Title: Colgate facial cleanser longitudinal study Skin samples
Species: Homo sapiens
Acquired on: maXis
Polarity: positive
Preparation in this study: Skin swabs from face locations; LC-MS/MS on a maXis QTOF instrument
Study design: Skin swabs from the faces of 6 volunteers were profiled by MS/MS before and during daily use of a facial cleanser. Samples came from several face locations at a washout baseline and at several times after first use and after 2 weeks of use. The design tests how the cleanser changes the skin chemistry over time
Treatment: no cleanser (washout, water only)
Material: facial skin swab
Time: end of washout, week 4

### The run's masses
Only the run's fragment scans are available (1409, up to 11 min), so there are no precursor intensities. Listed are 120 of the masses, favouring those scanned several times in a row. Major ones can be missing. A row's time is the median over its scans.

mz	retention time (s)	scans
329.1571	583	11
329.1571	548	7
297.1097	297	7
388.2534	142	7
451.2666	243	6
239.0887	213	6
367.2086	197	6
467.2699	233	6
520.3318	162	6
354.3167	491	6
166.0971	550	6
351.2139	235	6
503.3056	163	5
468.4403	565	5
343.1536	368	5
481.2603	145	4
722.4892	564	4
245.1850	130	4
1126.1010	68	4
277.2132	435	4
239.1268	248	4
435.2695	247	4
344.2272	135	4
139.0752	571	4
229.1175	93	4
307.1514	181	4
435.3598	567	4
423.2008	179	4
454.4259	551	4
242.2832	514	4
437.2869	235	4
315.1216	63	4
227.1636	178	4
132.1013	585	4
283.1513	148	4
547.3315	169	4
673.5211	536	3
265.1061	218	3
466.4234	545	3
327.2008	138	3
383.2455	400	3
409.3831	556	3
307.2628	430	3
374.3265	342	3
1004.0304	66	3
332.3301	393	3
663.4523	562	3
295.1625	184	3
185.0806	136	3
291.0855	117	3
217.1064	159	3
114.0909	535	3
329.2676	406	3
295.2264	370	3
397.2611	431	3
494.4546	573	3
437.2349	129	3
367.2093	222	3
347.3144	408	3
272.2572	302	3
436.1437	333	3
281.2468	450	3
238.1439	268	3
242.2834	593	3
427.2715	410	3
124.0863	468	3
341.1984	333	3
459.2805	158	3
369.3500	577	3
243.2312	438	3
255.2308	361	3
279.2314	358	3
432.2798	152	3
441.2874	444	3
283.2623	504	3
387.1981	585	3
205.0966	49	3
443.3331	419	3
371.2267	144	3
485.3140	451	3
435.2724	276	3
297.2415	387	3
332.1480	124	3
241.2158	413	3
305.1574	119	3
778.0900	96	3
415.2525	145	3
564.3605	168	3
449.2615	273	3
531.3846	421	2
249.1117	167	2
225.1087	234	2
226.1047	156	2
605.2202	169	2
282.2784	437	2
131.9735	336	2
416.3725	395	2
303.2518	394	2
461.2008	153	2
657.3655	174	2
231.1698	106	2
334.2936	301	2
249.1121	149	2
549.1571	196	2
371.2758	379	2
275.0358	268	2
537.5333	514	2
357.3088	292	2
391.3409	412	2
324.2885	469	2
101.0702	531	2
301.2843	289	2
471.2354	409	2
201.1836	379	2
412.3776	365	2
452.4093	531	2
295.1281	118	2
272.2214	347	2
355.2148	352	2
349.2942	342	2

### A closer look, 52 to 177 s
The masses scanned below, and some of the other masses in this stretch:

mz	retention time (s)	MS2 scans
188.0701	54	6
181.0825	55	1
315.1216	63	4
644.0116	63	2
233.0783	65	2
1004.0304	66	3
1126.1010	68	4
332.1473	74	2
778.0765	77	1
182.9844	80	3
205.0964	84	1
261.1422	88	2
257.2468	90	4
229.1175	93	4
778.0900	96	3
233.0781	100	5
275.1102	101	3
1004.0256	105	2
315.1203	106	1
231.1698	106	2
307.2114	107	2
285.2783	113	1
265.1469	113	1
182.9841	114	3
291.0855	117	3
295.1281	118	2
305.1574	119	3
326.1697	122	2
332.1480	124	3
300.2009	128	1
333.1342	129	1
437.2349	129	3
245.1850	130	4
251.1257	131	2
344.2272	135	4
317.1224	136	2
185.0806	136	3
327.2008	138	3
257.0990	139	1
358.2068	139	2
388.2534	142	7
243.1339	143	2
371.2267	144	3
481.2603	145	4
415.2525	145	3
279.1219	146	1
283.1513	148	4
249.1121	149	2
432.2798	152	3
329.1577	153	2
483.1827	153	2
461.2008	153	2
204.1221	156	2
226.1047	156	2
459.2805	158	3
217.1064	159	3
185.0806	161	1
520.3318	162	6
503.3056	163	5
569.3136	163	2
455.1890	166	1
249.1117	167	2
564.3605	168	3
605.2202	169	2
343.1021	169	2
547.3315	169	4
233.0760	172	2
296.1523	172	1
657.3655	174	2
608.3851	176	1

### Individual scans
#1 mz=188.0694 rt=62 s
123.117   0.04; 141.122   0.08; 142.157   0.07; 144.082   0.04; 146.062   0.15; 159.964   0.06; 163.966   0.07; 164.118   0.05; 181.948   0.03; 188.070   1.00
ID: Ion formula C11H10NO2+; adduct and structure open. This scan alone may not settle the call.

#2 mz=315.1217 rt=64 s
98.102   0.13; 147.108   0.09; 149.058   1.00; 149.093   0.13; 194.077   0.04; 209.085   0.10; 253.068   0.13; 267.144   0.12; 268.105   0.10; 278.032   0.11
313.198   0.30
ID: Ion formula probably C18H19O5+. This scan alone may not settle the call. Some main peaks are unassigned, so the spectrum may be mixed.

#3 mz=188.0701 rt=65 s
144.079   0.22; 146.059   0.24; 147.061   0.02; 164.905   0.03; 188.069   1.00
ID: Ion formula C11H10NO2+; adduct and structure open.

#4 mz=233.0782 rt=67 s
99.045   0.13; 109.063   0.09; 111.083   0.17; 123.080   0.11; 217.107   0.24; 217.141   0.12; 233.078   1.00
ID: Ion formula probably C11H14NaO4+. This scan alone may not settle the call.

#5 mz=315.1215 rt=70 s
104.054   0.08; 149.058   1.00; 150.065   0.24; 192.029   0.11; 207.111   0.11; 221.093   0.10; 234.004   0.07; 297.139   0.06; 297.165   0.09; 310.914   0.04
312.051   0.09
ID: Ion formula probably C18H19O5+.
Assigned peaks:
149.058 C9H9O2+
Chance of each structure for C18H18O5 [M+H]+:
Diethylene glycol dibenzoate, O=C(OCCOCCOC(=O)c1ccccc1)c1ccccc1: 0.14
not listed: 0.86

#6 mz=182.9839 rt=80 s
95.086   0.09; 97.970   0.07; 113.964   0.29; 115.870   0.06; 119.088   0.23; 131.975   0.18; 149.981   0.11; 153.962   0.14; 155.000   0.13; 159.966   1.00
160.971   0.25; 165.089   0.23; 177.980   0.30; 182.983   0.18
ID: Likely inorganic or metal-containing ion.

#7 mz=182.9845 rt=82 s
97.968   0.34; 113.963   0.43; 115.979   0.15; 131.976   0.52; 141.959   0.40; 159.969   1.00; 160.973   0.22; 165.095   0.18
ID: Likely inorganic or metal-containing ion.

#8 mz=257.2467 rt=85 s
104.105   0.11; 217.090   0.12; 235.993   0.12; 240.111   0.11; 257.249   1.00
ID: Ion formula probably C16H33O2+.

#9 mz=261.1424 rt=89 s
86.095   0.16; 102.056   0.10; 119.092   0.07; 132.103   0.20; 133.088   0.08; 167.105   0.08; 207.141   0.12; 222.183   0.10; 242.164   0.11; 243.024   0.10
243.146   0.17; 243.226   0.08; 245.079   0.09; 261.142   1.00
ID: Ion formula C11H21N2O5+; adduct and structure open. This scan alone may not settle the call.

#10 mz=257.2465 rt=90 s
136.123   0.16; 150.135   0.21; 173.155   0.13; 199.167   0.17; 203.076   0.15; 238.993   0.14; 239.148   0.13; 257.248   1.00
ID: Ion formula probably C16H33O2+. This scan alone may not settle the call.

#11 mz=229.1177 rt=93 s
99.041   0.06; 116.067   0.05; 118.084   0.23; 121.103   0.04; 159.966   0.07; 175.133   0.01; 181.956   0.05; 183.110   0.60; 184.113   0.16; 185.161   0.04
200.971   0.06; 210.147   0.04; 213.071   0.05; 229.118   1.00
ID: Ion formula C10H17N2O4+; adduct and structure open. This scan alone may not settle the call.

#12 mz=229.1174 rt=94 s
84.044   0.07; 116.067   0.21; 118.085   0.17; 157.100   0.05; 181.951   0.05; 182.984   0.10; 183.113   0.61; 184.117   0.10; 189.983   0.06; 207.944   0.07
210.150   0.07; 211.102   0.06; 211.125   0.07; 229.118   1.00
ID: C10H17N2O4+; most likely C10H16N2O4 as [M+H]+. No structure assigned. Class: Carboxylic acids and derivatives. This scan alone may not settle the call.
Assigned peaks:
84.044 C4H6NO+
118.085 C5H12NO2+
183.113 C9H15N2O2+ (loss of CH2O2)
229.118 C10H17N2O4+ precursor
Chance of each structure for C10H16N2O4 [M+H]+:
Pyroglutamylvaline, CC(C)C(NC(=O)C1CCC(=O)N1)C(=O)O: 0.35
not listed: 0.65

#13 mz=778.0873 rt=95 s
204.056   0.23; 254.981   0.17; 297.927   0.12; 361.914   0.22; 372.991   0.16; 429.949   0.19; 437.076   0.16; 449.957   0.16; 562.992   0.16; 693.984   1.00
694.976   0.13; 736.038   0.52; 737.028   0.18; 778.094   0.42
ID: Mass differences fit C3H6 to 736.038.

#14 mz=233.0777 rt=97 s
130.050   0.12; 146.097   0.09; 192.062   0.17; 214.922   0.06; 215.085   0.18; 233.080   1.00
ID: Ion formula probably C11H14NaO4+. This scan alone may not settle the call.

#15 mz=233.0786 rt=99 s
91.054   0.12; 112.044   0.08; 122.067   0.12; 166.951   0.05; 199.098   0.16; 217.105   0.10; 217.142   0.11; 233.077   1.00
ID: Ion formula probably C11H14NaO4+. This scan alone may not settle the call.

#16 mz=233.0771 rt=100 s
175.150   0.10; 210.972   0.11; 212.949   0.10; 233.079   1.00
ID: Ion formula probably C11H14NaO4+. This scan alone may not settle the call.

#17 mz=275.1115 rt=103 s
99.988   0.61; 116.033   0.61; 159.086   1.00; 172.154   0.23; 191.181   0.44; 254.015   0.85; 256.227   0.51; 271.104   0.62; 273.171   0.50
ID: Low-mass fragments fit 116.033 C4H6NO3+.

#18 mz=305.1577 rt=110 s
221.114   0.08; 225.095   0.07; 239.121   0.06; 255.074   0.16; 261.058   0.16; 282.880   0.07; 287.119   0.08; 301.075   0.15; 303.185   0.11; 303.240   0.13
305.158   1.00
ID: Ion formula probably C12H26NaO7+. Another ion of the same compound would help confirm this.

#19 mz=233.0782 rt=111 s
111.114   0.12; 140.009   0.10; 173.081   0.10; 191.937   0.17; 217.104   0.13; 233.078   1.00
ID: Ion formula probably C11H14NaO4+. This scan alone may not settle the call.

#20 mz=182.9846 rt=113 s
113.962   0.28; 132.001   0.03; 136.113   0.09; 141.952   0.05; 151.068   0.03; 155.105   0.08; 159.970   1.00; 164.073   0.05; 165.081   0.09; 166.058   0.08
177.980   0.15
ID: Likely inorganic or metal-containing ion.

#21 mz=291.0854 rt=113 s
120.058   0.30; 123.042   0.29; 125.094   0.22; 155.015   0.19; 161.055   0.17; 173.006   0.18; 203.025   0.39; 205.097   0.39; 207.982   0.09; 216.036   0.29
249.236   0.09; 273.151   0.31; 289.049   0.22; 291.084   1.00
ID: Ion formula C15H15O6+; adduct and structure open. This scan alone may not settle the call. Some main peaks are unassigned, so the spectrum may be mixed.

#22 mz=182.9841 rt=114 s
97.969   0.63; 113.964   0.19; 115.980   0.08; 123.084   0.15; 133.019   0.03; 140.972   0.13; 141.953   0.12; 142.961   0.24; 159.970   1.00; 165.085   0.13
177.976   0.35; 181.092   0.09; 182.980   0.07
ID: Likely inorganic or metal-containing ion.

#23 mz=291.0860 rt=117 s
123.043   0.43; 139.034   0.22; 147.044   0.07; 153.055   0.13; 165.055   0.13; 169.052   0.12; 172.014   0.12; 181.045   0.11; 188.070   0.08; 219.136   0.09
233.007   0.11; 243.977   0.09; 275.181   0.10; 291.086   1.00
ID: C15H15O6+; most likely C15H14O6 as [M+H]+. No structure assigned. Class: Flavonoids.
Assigned peaks:
123.043 C7H7O2+
147.044 C9H7O2+
153.055 C8H9O3+
165.055 C9H9O3+
291.086 C15H15O6+ precursor
Chance of each structure for C15H14O6 [M+H]+:
epicatechin, Oc1cc(O)c2c(c1)OC(c1ccc(O)c(O)c1)C(O)C2: 0.34
O=C1C=CC(C2Oc3cc(O)cc(O)c3CC2O)CC1=O: 0.06
2-(2,3-dihydroxyphenyl)-3,4-dihydro-2H-chromene-3,5,7-triol, Oc1cc(O)c2c(c1)OC(c1cccc(O)c1O)C(O)C2: 0.05
3`,4,4`,5,7-Pentahydroxyflavan, Oc1cc(O)c2c(c1)OC(c1ccc(O)c(O)c1)CC2O: 0.05
not listed: 0.50

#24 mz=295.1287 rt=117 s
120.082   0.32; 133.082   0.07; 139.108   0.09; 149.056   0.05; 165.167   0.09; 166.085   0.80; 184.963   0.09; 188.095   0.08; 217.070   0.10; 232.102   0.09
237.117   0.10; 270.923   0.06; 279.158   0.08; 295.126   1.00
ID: [M+H]+ of C14H18N2O5; best candidate, uncertain: Glutamylphenylalanine, NC(CCC(=O)NC(Cc1ccccc1)C(=O)O)C(=O)O. Class: Carboxylic acids and derivatives.
Assigned peaks:
120.082 C8H10N+
149.056 C4H9N2O4+
166.085 C9H12NO2+
295.126 C14H19N2O5+ precursor
Chance of each structure for C14H18N2O5 [M+H]+:
Glutamylphenylalanine, NC(CCC(=O)NC(Cc1ccccc1)C(=O)O)C(=O)O: 0.56
not listed: 0.44

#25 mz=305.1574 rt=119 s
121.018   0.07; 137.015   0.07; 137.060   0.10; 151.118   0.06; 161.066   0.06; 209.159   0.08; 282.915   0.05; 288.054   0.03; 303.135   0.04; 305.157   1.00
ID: Ion formula probably C12H26NaO7+. Another ion of the same compound would help confirm this.

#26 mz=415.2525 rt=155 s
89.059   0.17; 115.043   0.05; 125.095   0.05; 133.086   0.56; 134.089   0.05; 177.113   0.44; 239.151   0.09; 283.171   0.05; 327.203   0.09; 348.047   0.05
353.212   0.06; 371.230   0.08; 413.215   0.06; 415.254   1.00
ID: Ion formula C18H39O10+; adduct and structure open. Class: Organooxygen compounds. May be an in-source fragment.
Assigned peaks:
89.059 C4H9O2+
125.095 C8H13O+
133.086 C6H13O3+
177.113 C8H17O4+
327.203 C14H31O8+ (loss of C4H8O2)
371.230 C16H35O9+ (loss of C2H4O)
415.254 C18H39O10+ precursor

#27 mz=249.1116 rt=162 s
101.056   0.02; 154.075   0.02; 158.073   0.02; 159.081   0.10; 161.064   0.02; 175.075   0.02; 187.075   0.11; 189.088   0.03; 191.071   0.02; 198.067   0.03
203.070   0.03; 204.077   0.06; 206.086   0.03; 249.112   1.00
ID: Ion formula C14H17O4+; adduct and structure open.
Assigned peaks:
159.081 C11H11O+ (loss of C3H6O3)
175.075 C11H11O2+ (loss of C3H6O2)
187.075 C12H11O2+ (loss of C2H6O2)
191.071 C11H11O3+ (loss of C3H6O)
203.070 C12H11O3+ (loss of C2H6O)
249.112 C14H17O4+ precursor

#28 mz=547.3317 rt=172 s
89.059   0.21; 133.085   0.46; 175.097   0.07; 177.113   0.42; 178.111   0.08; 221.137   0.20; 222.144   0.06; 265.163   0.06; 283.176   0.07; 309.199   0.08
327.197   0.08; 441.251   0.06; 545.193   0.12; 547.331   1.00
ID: [M+H]+ of C24H50O13; best candidate, uncertain: dodecaethylene glycol, OCCOCCOCCOCCOCCOCCOCCOCCOCCOCCOCCOCCO. Class: Organooxygen compounds.
Assigned peaks:
89.059 C4H9O2+
133.085 C6H13O3+
175.097 C8H15O4+
177.113 C8H17O4+
221.137 C10H21O5+
265.163 C12H25O6+
283.176 C12H27O7+
547.331 C24H51O13+ precursor
Chance of each structure for C24H50O13 [M+H]+:
dodecaethylene glycol, OCCOCCOCCOCCOCCOCCOCCOCCOCCOCCOCCOCCO: 0.60
OCCOCCOCCOCCOCCOCCCCOCCOCCOCCOCCOCCOO: 0.12
COC(COCCOCCOCCOCCOCCOCCOCCOCCOCCOCCO)OC: 0.04
not listed: 0.24

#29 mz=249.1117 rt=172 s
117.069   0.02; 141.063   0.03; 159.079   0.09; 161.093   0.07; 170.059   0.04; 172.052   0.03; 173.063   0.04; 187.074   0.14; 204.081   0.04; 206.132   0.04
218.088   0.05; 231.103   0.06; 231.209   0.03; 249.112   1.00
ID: C14H17O4+; most likely C14H16O4 as [M+H]+. No structure assigned.

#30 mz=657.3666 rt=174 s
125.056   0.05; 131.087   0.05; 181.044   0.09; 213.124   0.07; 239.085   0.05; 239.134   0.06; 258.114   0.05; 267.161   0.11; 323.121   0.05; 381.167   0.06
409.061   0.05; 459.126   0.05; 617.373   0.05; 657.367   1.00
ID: Ion formula probably C28H58NaO15+. Another ion of the same compound would help confirm this.

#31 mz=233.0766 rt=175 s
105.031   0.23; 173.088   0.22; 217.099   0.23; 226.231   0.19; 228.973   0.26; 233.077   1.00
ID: Ion formula probably C11H14NaO4+. Another ion of the same compound would help confirm this.

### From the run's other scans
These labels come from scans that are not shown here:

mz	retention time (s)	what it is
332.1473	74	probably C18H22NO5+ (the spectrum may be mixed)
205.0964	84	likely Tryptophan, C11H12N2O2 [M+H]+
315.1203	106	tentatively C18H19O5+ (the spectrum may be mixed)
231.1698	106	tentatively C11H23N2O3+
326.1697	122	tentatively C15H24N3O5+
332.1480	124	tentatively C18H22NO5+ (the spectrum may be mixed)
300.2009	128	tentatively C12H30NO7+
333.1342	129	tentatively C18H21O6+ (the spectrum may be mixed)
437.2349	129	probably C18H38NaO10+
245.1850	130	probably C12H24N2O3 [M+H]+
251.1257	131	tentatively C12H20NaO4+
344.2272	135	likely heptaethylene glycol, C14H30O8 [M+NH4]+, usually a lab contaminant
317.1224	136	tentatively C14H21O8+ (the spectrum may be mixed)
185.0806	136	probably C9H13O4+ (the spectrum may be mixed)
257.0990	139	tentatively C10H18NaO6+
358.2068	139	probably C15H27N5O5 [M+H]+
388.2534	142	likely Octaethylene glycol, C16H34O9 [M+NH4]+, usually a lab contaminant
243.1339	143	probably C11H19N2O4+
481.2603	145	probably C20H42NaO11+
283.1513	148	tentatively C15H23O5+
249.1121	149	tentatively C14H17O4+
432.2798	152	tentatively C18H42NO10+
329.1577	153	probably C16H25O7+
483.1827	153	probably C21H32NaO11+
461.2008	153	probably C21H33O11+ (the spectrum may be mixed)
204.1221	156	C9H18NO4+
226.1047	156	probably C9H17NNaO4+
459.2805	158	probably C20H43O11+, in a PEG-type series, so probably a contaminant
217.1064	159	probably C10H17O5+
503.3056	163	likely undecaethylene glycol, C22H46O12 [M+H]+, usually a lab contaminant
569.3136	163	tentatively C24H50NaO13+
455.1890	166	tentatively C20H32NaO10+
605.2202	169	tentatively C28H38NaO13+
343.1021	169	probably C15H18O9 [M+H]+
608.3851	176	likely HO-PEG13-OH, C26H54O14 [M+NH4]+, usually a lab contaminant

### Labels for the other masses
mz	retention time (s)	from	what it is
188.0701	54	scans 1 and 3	probably C11H10NO2+
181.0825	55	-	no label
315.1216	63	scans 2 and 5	tentatively C18H19O5+ (the spectrum may be mixed)
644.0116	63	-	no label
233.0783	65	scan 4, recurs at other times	tentatively C11H14NaO4+ (perhaps background, or a peak's tail)
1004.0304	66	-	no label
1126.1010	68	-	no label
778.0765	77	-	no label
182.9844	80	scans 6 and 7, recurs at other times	probably an inorganic or metal-containing ion (perhaps background, or a peak's tail)
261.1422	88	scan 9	probably C11H21N2O5+
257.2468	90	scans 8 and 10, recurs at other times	tentatively C16H33O2+ (perhaps background, or a peak's tail)
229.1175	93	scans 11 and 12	probably C10H16N2O4 [M+H]+
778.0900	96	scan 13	no label
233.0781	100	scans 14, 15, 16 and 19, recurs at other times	tentatively C11H14NaO4+ (perhaps background, or a peak's tail)
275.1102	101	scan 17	no label
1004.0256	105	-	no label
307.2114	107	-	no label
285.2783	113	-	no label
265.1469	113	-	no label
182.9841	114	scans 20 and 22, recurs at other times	probably an inorganic or metal-containing ion (perhaps background, or a peak's tail)
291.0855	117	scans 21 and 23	probably C15H14O6 [M+H]+
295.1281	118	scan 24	tentatively Glutamylphenylalanine, C14H18N2O5 [M+H]+
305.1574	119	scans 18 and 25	tentatively C12H26NaO7+
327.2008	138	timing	probably [M+H]+ of the molecule that gives 344.2272 (likely heptaethylene glycol), usually a lab contaminant
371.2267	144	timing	probably [M+H]+ of the molecule that gives 388.2534 (likely Octaethylene glycol), usually a lab contaminant
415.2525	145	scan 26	C18H39O10+, in a PEG-type series, so probably a contaminant
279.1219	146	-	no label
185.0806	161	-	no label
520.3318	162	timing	probably [M+NH4]+ of the molecule that gives 503.3056 (likely undecaethylene glycol), usually a lab contaminant
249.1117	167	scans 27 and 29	probably C14H16O4 [M+H]+
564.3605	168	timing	probably [M+NH4]+ of the molecule that gives 547.3315 (tentatively dodecaethylene glycol), usually a lab contaminant
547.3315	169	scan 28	tentatively dodecaethylene glycol, C24H50O13 [M+H]+, usually a lab contaminant
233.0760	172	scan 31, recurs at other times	tentatively C11H14NaO4+ (perhaps background, or a peak's tail)
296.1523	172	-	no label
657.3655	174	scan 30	tentatively C28H58NaO15+

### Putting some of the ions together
- At 135 s, 2 masses probably come from one molecule, likely heptaethylene glycol (C14H30O8), usually a lab contaminant: 344.2272 [M+NH4]+ and 327.2008 [M+H]+.
- At 142 s, 2 masses probably come from one molecule, likely Octaethylene glycol (C16H34O9), usually a lab contaminant: 388.2534 [M+NH4]+ and 371.2267 [M+H]+.
- At 163 s, 2 masses probably come from one molecule, likely undecaethylene glycol (C22H46O12), usually a lab contaminant: 503.3056 [M+H]+ and 520.3318 [M+NH4]+.
- At 169 s, 2 masses probably come from one molecule, tentatively dodecaethylene glycol (C24H50O13), usually a lab contaminant: 547.3315 [M+H]+ and 564.3605 [M+NH4]+.